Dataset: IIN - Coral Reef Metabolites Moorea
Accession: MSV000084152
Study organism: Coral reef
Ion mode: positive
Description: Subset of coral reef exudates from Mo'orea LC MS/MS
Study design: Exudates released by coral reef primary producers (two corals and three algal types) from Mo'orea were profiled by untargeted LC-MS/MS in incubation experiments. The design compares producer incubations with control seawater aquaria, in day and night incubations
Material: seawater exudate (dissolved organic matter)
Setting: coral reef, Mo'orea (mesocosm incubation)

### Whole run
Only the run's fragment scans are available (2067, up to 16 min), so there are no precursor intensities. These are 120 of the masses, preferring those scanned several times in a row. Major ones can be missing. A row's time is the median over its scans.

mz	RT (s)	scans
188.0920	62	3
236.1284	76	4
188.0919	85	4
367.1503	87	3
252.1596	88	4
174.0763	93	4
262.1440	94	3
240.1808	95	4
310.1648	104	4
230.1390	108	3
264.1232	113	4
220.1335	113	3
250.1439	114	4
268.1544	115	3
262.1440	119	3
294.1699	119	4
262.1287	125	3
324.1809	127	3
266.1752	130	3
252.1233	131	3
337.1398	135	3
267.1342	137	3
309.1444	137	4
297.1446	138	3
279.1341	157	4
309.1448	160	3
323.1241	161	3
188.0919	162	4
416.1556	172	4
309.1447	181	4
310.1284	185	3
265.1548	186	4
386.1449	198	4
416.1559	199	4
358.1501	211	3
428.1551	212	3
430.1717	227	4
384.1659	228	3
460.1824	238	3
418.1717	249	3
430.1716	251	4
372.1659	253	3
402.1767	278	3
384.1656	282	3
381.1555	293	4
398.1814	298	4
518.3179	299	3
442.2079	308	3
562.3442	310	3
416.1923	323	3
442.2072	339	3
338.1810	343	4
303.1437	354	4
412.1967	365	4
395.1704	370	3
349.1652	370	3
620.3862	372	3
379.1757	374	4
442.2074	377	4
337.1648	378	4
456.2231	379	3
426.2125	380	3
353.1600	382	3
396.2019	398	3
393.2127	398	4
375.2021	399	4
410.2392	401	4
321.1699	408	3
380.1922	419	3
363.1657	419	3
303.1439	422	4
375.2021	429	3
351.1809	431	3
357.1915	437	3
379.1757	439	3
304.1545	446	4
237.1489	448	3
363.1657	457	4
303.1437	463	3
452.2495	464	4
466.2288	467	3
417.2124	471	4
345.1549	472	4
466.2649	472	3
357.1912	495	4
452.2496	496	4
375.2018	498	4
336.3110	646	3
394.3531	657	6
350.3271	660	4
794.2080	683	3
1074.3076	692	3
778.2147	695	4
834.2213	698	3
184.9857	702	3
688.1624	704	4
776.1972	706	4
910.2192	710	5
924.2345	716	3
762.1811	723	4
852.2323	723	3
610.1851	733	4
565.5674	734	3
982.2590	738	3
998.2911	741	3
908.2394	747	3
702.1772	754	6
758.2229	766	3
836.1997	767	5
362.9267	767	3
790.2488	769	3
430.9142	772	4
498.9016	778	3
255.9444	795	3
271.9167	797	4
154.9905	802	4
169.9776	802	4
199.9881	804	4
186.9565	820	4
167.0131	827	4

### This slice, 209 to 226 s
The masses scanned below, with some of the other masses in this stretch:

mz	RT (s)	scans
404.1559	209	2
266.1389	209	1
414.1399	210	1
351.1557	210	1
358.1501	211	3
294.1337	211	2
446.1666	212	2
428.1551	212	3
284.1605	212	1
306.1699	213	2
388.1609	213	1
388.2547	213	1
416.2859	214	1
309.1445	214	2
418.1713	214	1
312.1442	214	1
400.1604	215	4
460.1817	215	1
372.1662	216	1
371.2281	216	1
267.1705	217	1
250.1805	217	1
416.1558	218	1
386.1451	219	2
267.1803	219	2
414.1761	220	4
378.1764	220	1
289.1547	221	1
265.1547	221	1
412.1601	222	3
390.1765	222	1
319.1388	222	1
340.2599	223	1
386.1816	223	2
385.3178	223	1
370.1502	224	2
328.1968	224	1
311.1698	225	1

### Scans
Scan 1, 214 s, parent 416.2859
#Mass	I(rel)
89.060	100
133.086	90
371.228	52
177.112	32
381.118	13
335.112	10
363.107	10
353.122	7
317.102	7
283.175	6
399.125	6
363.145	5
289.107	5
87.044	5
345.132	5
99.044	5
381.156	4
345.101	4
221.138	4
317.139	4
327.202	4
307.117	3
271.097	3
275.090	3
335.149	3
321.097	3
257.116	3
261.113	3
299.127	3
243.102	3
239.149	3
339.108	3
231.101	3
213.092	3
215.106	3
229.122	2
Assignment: C18H42NO9+; most likely C18H38O9 as [M+NH4]+. No structure assigned. Confidence 0.96. Likely class: Organooxygen compounds.
Peak assignments:
  87.044: C4H7O2+
  89.060: C4H9O2+
  99.044: C5H7O2+
  133.086: C6H13O3+
  177.112: C8H17O4+
  283.175: C12H27O7+
  327.202: C14H31O8+ (loss of C4H11NO)
  371.228: C16H35O9+ (loss of C2H7N)

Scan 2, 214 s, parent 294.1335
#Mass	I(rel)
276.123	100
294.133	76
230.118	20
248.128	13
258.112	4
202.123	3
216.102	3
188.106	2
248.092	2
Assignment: Ion formula C15H20NO5+; adduct and structure open. Confidence 1.00.
Peak assignments:
  230.118: C14H16NO2+ (loss of CH2O2 + H2O)
  248.128: C14H18NO3+ (loss of CH2O2)
  276.123: C15H18NO4+ (loss of H2O)
  294.133: C15H20NO5+ precursor

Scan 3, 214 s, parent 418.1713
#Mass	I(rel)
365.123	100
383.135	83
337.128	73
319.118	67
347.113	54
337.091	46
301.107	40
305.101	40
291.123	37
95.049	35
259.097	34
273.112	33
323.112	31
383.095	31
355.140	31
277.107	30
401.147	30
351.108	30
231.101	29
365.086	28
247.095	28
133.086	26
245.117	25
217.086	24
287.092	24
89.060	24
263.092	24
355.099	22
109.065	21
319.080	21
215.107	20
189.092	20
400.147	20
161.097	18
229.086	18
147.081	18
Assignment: C18H28NO10+; most likely C18H24O10 as [M+NH4]+. No structure assigned. Confidence 0.96.
Peak assignments:
  89.060: C4H9O2+
  95.049: C6H7O+
  109.065: C7H9O+
  133.086: C6H13O3+
  147.081: C10H11O+
  161.097: C11H13O+
  189.092: C12H13O2+
  215.107: C14H15O2+
  217.086: C13H13O3+
  229.086: C14H13O3+
  245.117: C15H17O3+
  259.097: C15H15O4+
  273.112: C16H17O4+
  277.107: C15H17O5+
  287.092: C16H15O5+
  291.123: C16H19O5+
  301.107: C17H17O5+
  305.101: C16H17O6+
  319.118: C17H19O6+
  323.112: C16H19O7+
  337.091: C16H17O8+
  337.128: C17H21O7+
  347.113: C18H19O7+
  351.108: C17H19O8+
  355.140: C17H23O8+ (loss of CH5NO2)
  365.123: C18H21O8+ (loss of 2 H2O + NH3)
  383.135: C18H23O9+ (loss of H2O + NH3)

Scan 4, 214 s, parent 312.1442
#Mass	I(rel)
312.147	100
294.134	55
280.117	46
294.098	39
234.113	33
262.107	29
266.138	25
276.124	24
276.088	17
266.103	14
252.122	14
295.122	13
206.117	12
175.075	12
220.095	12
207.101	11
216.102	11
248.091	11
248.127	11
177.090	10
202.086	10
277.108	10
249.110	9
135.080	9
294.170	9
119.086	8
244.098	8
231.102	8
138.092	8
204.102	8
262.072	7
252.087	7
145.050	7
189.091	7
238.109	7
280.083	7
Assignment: Precursor loses H2O to 294.134, CH4O to 280.117, 2 H2O to 276.124, CH2O2 to 266.138. Fragments with one fitting formula: 145.050 C6H9O4+, 138.092 C8H12NO+, 135.080 C9H11O+, 119.086 C9H11+.

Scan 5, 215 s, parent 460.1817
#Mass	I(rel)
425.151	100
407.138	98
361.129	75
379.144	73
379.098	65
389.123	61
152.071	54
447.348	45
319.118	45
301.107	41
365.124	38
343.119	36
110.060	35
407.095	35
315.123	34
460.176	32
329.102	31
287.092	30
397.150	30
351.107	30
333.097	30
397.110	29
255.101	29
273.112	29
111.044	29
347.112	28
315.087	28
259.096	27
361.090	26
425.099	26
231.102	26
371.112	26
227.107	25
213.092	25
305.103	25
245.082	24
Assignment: Ion formula C20H30NO11+; adduct and structure open. Confidence 0.99.
Peak assignments:
  111.044: C6H7O2+
  152.071: C8H10NO2+
  213.092: C14H13O2+
  227.107: C15H15O2+
  231.102: C14H15O3+
  245.082: C14H13O4+
  301.107: C17H17O5+
  315.087: C17H15O6+
  315.123: C18H19O5+
  319.118: C17H19O6+
  329.102: C18H17O6+
  333.097: C17H17O7+
  343.119: C19H19O6+
  347.112: C18H19O7+
  351.107: C17H19O8+
  361.129: C19H21O7+
  365.124: C18H21O8+
  371.112: C20H19O7+
  389.123: C20H21O8+
  397.150: C19H25O9+ (loss of CH5NO2)

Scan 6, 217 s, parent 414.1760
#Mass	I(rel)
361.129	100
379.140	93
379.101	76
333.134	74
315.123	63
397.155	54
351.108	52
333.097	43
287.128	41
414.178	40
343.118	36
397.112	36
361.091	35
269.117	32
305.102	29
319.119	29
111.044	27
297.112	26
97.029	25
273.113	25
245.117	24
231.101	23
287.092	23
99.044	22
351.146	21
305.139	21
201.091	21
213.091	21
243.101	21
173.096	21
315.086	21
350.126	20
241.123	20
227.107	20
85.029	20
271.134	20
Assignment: C19H28NO9+; most likely C19H24O9 as [M+NH4]+. No structure assigned. Confidence 0.97.
Peak assignments:
  85.029: C4H5O2+
  97.029: C5H5O2+
  99.044: C5H7O2+
  111.044: C6H7O2+
  173.096: C12H13O+
  201.091: C13H13O2+
  213.091: C14H13O2+
  227.107: C15H15O2+
  241.123: C16H17O2+
  245.117: C15H17O3+
  269.117: C17H17O3+
  271.134: C17H19O3+
  273.113: C16H17O4+
  287.092: C16H15O5+
  287.128: C17H19O4+
  297.112: C18H17O4+
  305.102: C16H17O6+
  305.139: C17H21O5+
  315.086: C17H15O6+
  315.123: C18H19O5+
  319.119: C17H19O6+
  333.097: C17H17O7+
  333.134: C18H21O6+
  343.118: C19H19O6+
  351.108: C17H19O8+
  361.129: C19H21O7+ (loss of 2 H2O + NH3)
  379.140: C19H23O8+ (loss of H2O + NH3)
  414.178: C19H28NO9+ precursor

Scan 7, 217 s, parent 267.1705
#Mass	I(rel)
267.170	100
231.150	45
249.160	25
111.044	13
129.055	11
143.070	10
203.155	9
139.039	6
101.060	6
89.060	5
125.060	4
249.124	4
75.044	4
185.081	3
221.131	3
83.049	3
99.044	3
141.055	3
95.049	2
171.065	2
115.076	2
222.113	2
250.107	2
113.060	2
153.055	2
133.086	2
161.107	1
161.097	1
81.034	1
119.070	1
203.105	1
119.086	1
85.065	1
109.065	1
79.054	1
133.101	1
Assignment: Ion formula C14H23N2O3+; adduct and structure open. Confidence 0.97.
Peak assignments:
  75.044: C3H7O2+
  83.049: C5H7O+
  95.049: C6H7O+
  99.044: C5H7O2+
  101.060: C5H9O2+
  111.044: C6H7O2+
  115.076: C6H11O2+
  125.060: C7H9O2+
  129.055: C6H9O3+
  139.039: C7H7O3+
  141.055: C7H9O3+
  143.070: C7H11O3+
  203.155: C13H19N2+ (loss of CH2O2 + H2O)
  222.113: C12H16NO3+ (loss of C2H7N)
  231.150: C14H19N2O+ (loss of 2 H2O)
  249.160: C14H21N2O2+ (loss of H2O)
  267.170: C14H23N2O3+ precursor

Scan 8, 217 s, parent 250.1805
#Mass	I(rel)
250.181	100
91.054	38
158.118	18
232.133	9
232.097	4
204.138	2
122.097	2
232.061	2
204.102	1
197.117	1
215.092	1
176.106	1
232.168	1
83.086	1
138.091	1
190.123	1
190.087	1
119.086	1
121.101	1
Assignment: Ion formula C15H24NO2+; adduct and structure open. Confidence 0.99.
Peak assignments:
  91.054: C7H7+
  122.097: C8H12N+
  158.118: C8H16NO2+ (loss of C7H8)
  204.138: C13H18NO+ (loss of C2H6O)
  250.181: C15H24NO2+ precursor
Ranked candidates for C15H23NO2 [M+H]+:
  8-(benzylamino)octanoic acid, O=C(O)CCCCCCCNCc1ccccc1: 0.27
  6-(1-phenylpropan-2-ylamino)hexanoic acid, CC(Cc1ccccc1)NCCCCCC(=O)O: 0.10
  none of these: 0.63

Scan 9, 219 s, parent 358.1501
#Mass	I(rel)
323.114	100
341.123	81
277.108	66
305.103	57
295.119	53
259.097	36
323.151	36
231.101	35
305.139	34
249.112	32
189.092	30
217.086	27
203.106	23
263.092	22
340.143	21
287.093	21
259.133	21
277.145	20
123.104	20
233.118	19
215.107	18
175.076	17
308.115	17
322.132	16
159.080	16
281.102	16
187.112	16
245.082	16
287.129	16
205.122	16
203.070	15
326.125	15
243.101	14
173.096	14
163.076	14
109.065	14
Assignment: Ion formula C16H24NO8+; adduct and structure open. Confidence 1.00.
Peak assignments:
  109.065: C7H9O+
  159.080: C11H11O+
  163.076: C10H11O2+
  173.096: C12H13O+
  175.076: C11H11O2+
  187.112: C13H15O+
  189.092: C12H13O2+
  203.106: C13H15O2+
  215.107: C14H15O2+
  217.086: C13H13O3+
  231.101: C14H15O3+
  233.118: C14H17O3+
  243.101: C15H15O3+
  245.082: C14H13O4+
  249.112: C14H17O4+
  259.097: C15H15O4+
  263.092: C14H15O5+
  277.108: C15H17O5+
  281.102: C14H17O6+ (loss of C2H7NO2)
  287.093: C16H15O5+
  295.119: C15H19O6+ (loss of CH5NO2)
  305.103: C16H17O6+ (loss of 2 H2O + NH3)
  323.114: C16H19O7+ (loss of H2O + NH3)
  341.123: C16H21O8+ (loss of NH3)

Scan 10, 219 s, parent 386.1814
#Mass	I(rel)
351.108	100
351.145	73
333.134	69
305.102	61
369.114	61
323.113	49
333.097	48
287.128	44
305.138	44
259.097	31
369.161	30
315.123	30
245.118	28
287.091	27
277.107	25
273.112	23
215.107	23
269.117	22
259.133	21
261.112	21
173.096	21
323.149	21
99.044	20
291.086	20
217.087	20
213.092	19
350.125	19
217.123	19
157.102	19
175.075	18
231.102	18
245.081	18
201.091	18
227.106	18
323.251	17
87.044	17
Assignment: C18H28NO8+; most likely C18H24O8 as [M+NH4]+. No structure assigned. Confidence 0.98.
Peak assignments:
  87.044: C4H7O2+
  99.044: C5H7O2+
  157.102: C12H13+
  173.096: C12H13O+
  175.075: C11H11O2+
  201.091: C13H13O2+
  217.123: C14H17O2+
  227.106: C15H15O2+
  245.118: C15H17O3+
  259.097: C15H15O4+
  259.133: C16H19O3+
  261.112: C15H17O4+
  269.117: C17H17O3+
  273.112: C16H17O4+
  277.107: C15H17O5+
  287.091: C16H15O5+
  287.128: C17H19O4+
  291.086: C15H15O6+
  305.102: C16H17O6+
  305.138: C17H21O5+
  315.123: C18H19O5+
  323.113: C16H19O7+
  323.149: C17H23O6+ (loss of CH5NO2)
  333.134: C18H21O6+ (loss of 2 H2O + NH3)
  351.145: C18H23O7+ (loss of H2O + NH3)

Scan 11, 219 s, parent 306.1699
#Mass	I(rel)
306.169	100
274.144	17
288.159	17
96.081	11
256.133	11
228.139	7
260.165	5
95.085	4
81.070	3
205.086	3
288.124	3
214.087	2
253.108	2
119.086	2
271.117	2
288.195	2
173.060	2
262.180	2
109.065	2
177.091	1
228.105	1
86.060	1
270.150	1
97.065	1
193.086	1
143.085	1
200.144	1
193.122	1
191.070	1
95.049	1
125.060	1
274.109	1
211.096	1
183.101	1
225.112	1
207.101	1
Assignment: C17H24NO4+; most likely C17H23NO4 as [M+H]+. No structure assigned. Confidence 0.87.
Peak assignments:
  81.070: C6H9+
  86.060: C4H8NO+
  95.049: C6H7O+
  95.085: C7H11+
  96.081: C6H10N+
  97.065: C6H9O+
  109.065: C7H9O+
  119.086: C9H11+
  125.060: C7H9O2+
  143.085: C11H11+
  173.060: C11H9O2+
  177.091: C11H13O2+
  183.101: C10H15O3+
  191.070: C11H11O3+
  193.086: C11H13O3+
  193.122: C12H17O2+
  200.144: C14H18N+
  205.086: C12H13O3+
  207.101: C12H15O3+ (loss of C5H9NO)
  211.096: C11H15O4+ (loss of C6H9N)
  225.112: C12H17O4+ (loss of C5H7N)
  228.139: C15H18NO+ (loss of C2H6O3)
  256.133: C16H18NO2+
  260.165: C16H22NO2+ (loss of CH2O2)
  262.180: C16H24NO2+ (loss of CO2)
  270.150: C17H20NO2+ (loss of 2 H2O)
  274.144: C16H20NO3+ (loss of CH4O)
  288.159: C17H22NO3+ (loss of H2O)
  306.169: C17H24NO4+ precursor

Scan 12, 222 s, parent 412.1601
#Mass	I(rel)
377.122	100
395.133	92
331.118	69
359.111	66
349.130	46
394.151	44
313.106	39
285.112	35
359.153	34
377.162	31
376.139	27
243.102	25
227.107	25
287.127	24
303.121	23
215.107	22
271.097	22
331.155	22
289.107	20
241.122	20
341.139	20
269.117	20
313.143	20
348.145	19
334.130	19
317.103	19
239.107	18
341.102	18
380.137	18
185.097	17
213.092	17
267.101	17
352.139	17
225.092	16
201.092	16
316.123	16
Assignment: Precursor loses NH3 to 395.133, H2O + NH3 to 377.122, 2 H2O to 376.139, CH2O2 + H2O to 348.145.

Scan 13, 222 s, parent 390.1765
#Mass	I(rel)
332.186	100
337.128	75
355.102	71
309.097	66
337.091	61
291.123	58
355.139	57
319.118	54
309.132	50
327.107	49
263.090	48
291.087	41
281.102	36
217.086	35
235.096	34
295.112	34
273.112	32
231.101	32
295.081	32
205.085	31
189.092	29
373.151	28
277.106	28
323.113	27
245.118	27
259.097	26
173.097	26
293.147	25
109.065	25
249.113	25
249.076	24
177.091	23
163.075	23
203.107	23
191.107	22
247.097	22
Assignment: Ion formula C17H28NO9+; adduct and structure open. Confidence 0.99.
Peak assignments:
  109.065: C7H9O+
  163.075: C10H11O2+
  173.097: C12H13O+
  177.091: C11H13O2+
  189.092: C12H13O2+
  191.107: C12H15O2+
  203.107: C13H15O2+
  231.101: C14H15O3+
  245.118: C15H17O3+
  247.097: C14H15O4+
  259.097: C15H15O4+
  273.112: C16H17O4+
  281.102: C14H17O6+
  291.087: C15H15O6+
  291.123: C16H19O5+
  295.081: C14H15O7+
  309.097: C15H17O7+
  319.118: C17H19O6+
  323.113: C16H19O7+
  327.107: C15H19O8+
  337.128: C17H21O7+ (loss of 2 H2O + NH3)
  355.139: C17H23O8+ (loss of H2O + NH3)

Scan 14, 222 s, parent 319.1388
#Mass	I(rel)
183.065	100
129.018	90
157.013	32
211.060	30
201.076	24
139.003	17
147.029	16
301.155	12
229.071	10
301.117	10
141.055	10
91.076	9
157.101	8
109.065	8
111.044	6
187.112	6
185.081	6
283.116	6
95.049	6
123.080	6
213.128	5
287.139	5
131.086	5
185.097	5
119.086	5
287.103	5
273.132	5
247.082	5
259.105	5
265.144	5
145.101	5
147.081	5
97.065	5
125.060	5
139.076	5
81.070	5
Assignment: C14H23O8+; most likely C14H22O8 as [M+H]+. No structure assigned. Confidence 0.84.
Peak assignments:
  81.070: C6H9+
  91.076: C4H11O2+
  95.049: C6H7O+
  97.065: C6H9O+
  109.065: C7H9O+
  111.044: C6H7O2+
  119.086: C9H11+
  123.080: C8H11O+
  125.060: C7H9O2+
  129.018: C5H5O4+
  131.086: C10H11+
  139.076: C8H11O2+
  141.055: C7H9O3+
  145.101: C11H13+
  147.029: C5H7O5+
  147.081: C10H11O+
  157.013: C6H5O5+
  157.101: C12H13+
  183.065: C9H11O4+
  185.081: C9H13O4+
  185.097: C13H13O+
  187.112: C13H15O+
  201.076: C9H13O5+
  229.071: C10H13O6+ (loss of C4H10O2)
  247.082: C10H15O7+ (loss of C4H8O)

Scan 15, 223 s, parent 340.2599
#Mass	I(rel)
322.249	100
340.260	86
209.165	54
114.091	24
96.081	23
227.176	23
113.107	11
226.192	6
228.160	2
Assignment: Ion formula C18H34N3O3+; adduct and structure open. Confidence 0.99. Likely class: Lactams.
Peak assignments:
  96.081: C6H10N+
  113.107: C6H13N2+
  114.091: C6H12NO+
  209.165: C12H21N2O+
  226.192: C12H24N3O+
  227.176: C12H23N2O2+
  322.249: C18H32N3O2+ (loss of H2O)
  340.260: C18H34N3O3+ precursor

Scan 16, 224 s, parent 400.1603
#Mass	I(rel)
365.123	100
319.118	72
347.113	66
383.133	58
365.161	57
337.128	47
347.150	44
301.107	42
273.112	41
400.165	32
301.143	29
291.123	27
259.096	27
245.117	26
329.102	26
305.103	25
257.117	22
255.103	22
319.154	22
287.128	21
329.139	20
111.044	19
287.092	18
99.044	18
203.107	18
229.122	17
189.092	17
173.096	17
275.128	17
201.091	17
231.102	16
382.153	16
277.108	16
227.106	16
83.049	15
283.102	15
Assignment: C18H26NO9+; most likely C18H22O9 as [M+NH4]+. No structure assigned. Confidence 0.98.
Peak assignments:
  83.049: C5H7O+
  99.044: C5H7O2+
  111.044: C6H7O2+
  173.096: C12H13O+
  189.092: C12H13O2+
  201.091: C13H13O2+
  203.107: C13H15O2+
  227.106: C15H15O2+
  229.122: C15H17O2+
  231.102: C14H15O3+
  245.117: C15H17O3+
  255.103: C16H15O3+
  257.117: C16H17O3+
  259.096: C15H15O4+
  273.112: C16H17O4+
  275.128: C16H19O4+
  277.108: C15H17O5+
  283.102: C10H19O9+
  287.092: C16H15O5+
  287.128: C17H19O4+
  291.123: C16H19O5+
  301.107: C17H17O5+
  305.103: C16H17O6+
  319.118: C17H19O6+
  329.102: C18H17O6+
  337.128: C17H21O7+ (loss of CH5NO2)
  347.113: C18H19O7+ (loss of 2 H2O + NH3)
  365.123: C18H21O8+ (loss of H2O + NH3)
  383.133: C18H23O9+ (loss of NH3)

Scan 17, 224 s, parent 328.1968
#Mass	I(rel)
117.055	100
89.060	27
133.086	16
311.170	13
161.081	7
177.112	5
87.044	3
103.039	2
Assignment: [M+NH4]+ of C13H26O8, probably COC(=O)COCCOCCOCCOCCOCCO. Confidence 0.73. Likely class: Carboxylic acids and derivatives.
Peak assignments:
  89.060: C4H9O2+ (*CCOCCO)
  117.055: C5H9O3+
  133.086: C6H13O3+ (*CCOCCOCCO)
  161.081: C7H13O4+
  177.112: C8H17O4+ (*CCOCCOCCOCCO)
  311.170: C13H27O8+ (loss of NH3)
Ranked candidates for C13H26O8 [M+NH4]+:
  COC(=O)COCCOCCOCCOCCOCCO: 0.73
  none of these: 0.27

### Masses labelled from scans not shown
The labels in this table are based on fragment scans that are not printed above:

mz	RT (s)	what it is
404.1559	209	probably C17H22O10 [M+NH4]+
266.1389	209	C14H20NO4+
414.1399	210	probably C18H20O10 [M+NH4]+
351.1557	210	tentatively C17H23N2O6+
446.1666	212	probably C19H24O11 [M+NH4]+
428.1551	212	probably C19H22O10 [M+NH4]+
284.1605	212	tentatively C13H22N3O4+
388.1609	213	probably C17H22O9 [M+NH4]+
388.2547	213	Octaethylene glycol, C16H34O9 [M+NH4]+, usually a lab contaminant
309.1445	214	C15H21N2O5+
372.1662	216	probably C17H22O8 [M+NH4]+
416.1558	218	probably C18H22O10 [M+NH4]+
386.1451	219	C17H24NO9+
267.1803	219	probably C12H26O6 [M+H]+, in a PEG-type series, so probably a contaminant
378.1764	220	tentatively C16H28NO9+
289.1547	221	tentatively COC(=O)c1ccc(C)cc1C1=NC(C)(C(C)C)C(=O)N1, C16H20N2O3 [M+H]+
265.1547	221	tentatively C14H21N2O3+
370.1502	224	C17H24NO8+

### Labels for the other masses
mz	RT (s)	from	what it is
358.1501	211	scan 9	C16H24NO8+
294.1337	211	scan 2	C15H20NO5+
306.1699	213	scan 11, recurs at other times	probably C17H23NO4 [M+H]+ (perhaps background, or a peak's tail)
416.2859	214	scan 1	probably C18H38O9 [M+NH4]+, in a PEG-type series, so probably a contaminant
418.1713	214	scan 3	probably C18H24O10 [M+NH4]+
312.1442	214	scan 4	no label
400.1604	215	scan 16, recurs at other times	probably C18H22O9 [M+NH4]+ (perhaps background, or a peak's tail)
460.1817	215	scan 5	C20H30NO11+
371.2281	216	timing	probably [M+H]+ of the molecule that gives 388.2547 (Octaethylene glycol), usually a lab contaminant
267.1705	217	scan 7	C14H23N2O3+
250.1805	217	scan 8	C15H24NO2+
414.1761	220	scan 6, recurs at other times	probably C19H24O9 [M+NH4]+ (perhaps background, or a peak's tail)
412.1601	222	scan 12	no label
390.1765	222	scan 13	C17H28NO9+
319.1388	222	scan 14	probably C14H22O8 [M+H]+
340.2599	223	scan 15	C18H34N3O3+
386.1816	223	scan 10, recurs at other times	probably C18H24O8 [M+NH4]+ (perhaps background, or a peak's tail)
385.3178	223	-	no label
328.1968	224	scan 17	likely COC(=O)COCCOCCOCCOCCOCCO, C13H26O8 [M+NH4]+, usually a lab contaminant
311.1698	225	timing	probably [M+H]+ of the molecule that gives 328.1968 (likely COC(=O)COCCOCCOCCOCCOCCO), usually a lab contaminant

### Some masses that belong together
- At 213 s, 2 masses probably come from one molecule, Octaethylene glycol (C16H34O9), usually a lab contaminant: 388.2547 [M+NH4]+ and 371.2281 [M+H]+.
- At 224 s, 2 masses probably come from one molecule, likely COC(=O)COCCOCCOCCOCCOCCO (C13H26O8), usually a lab contaminant: 328.1968 [M+NH4]+ and 311.1698 [M+H]+.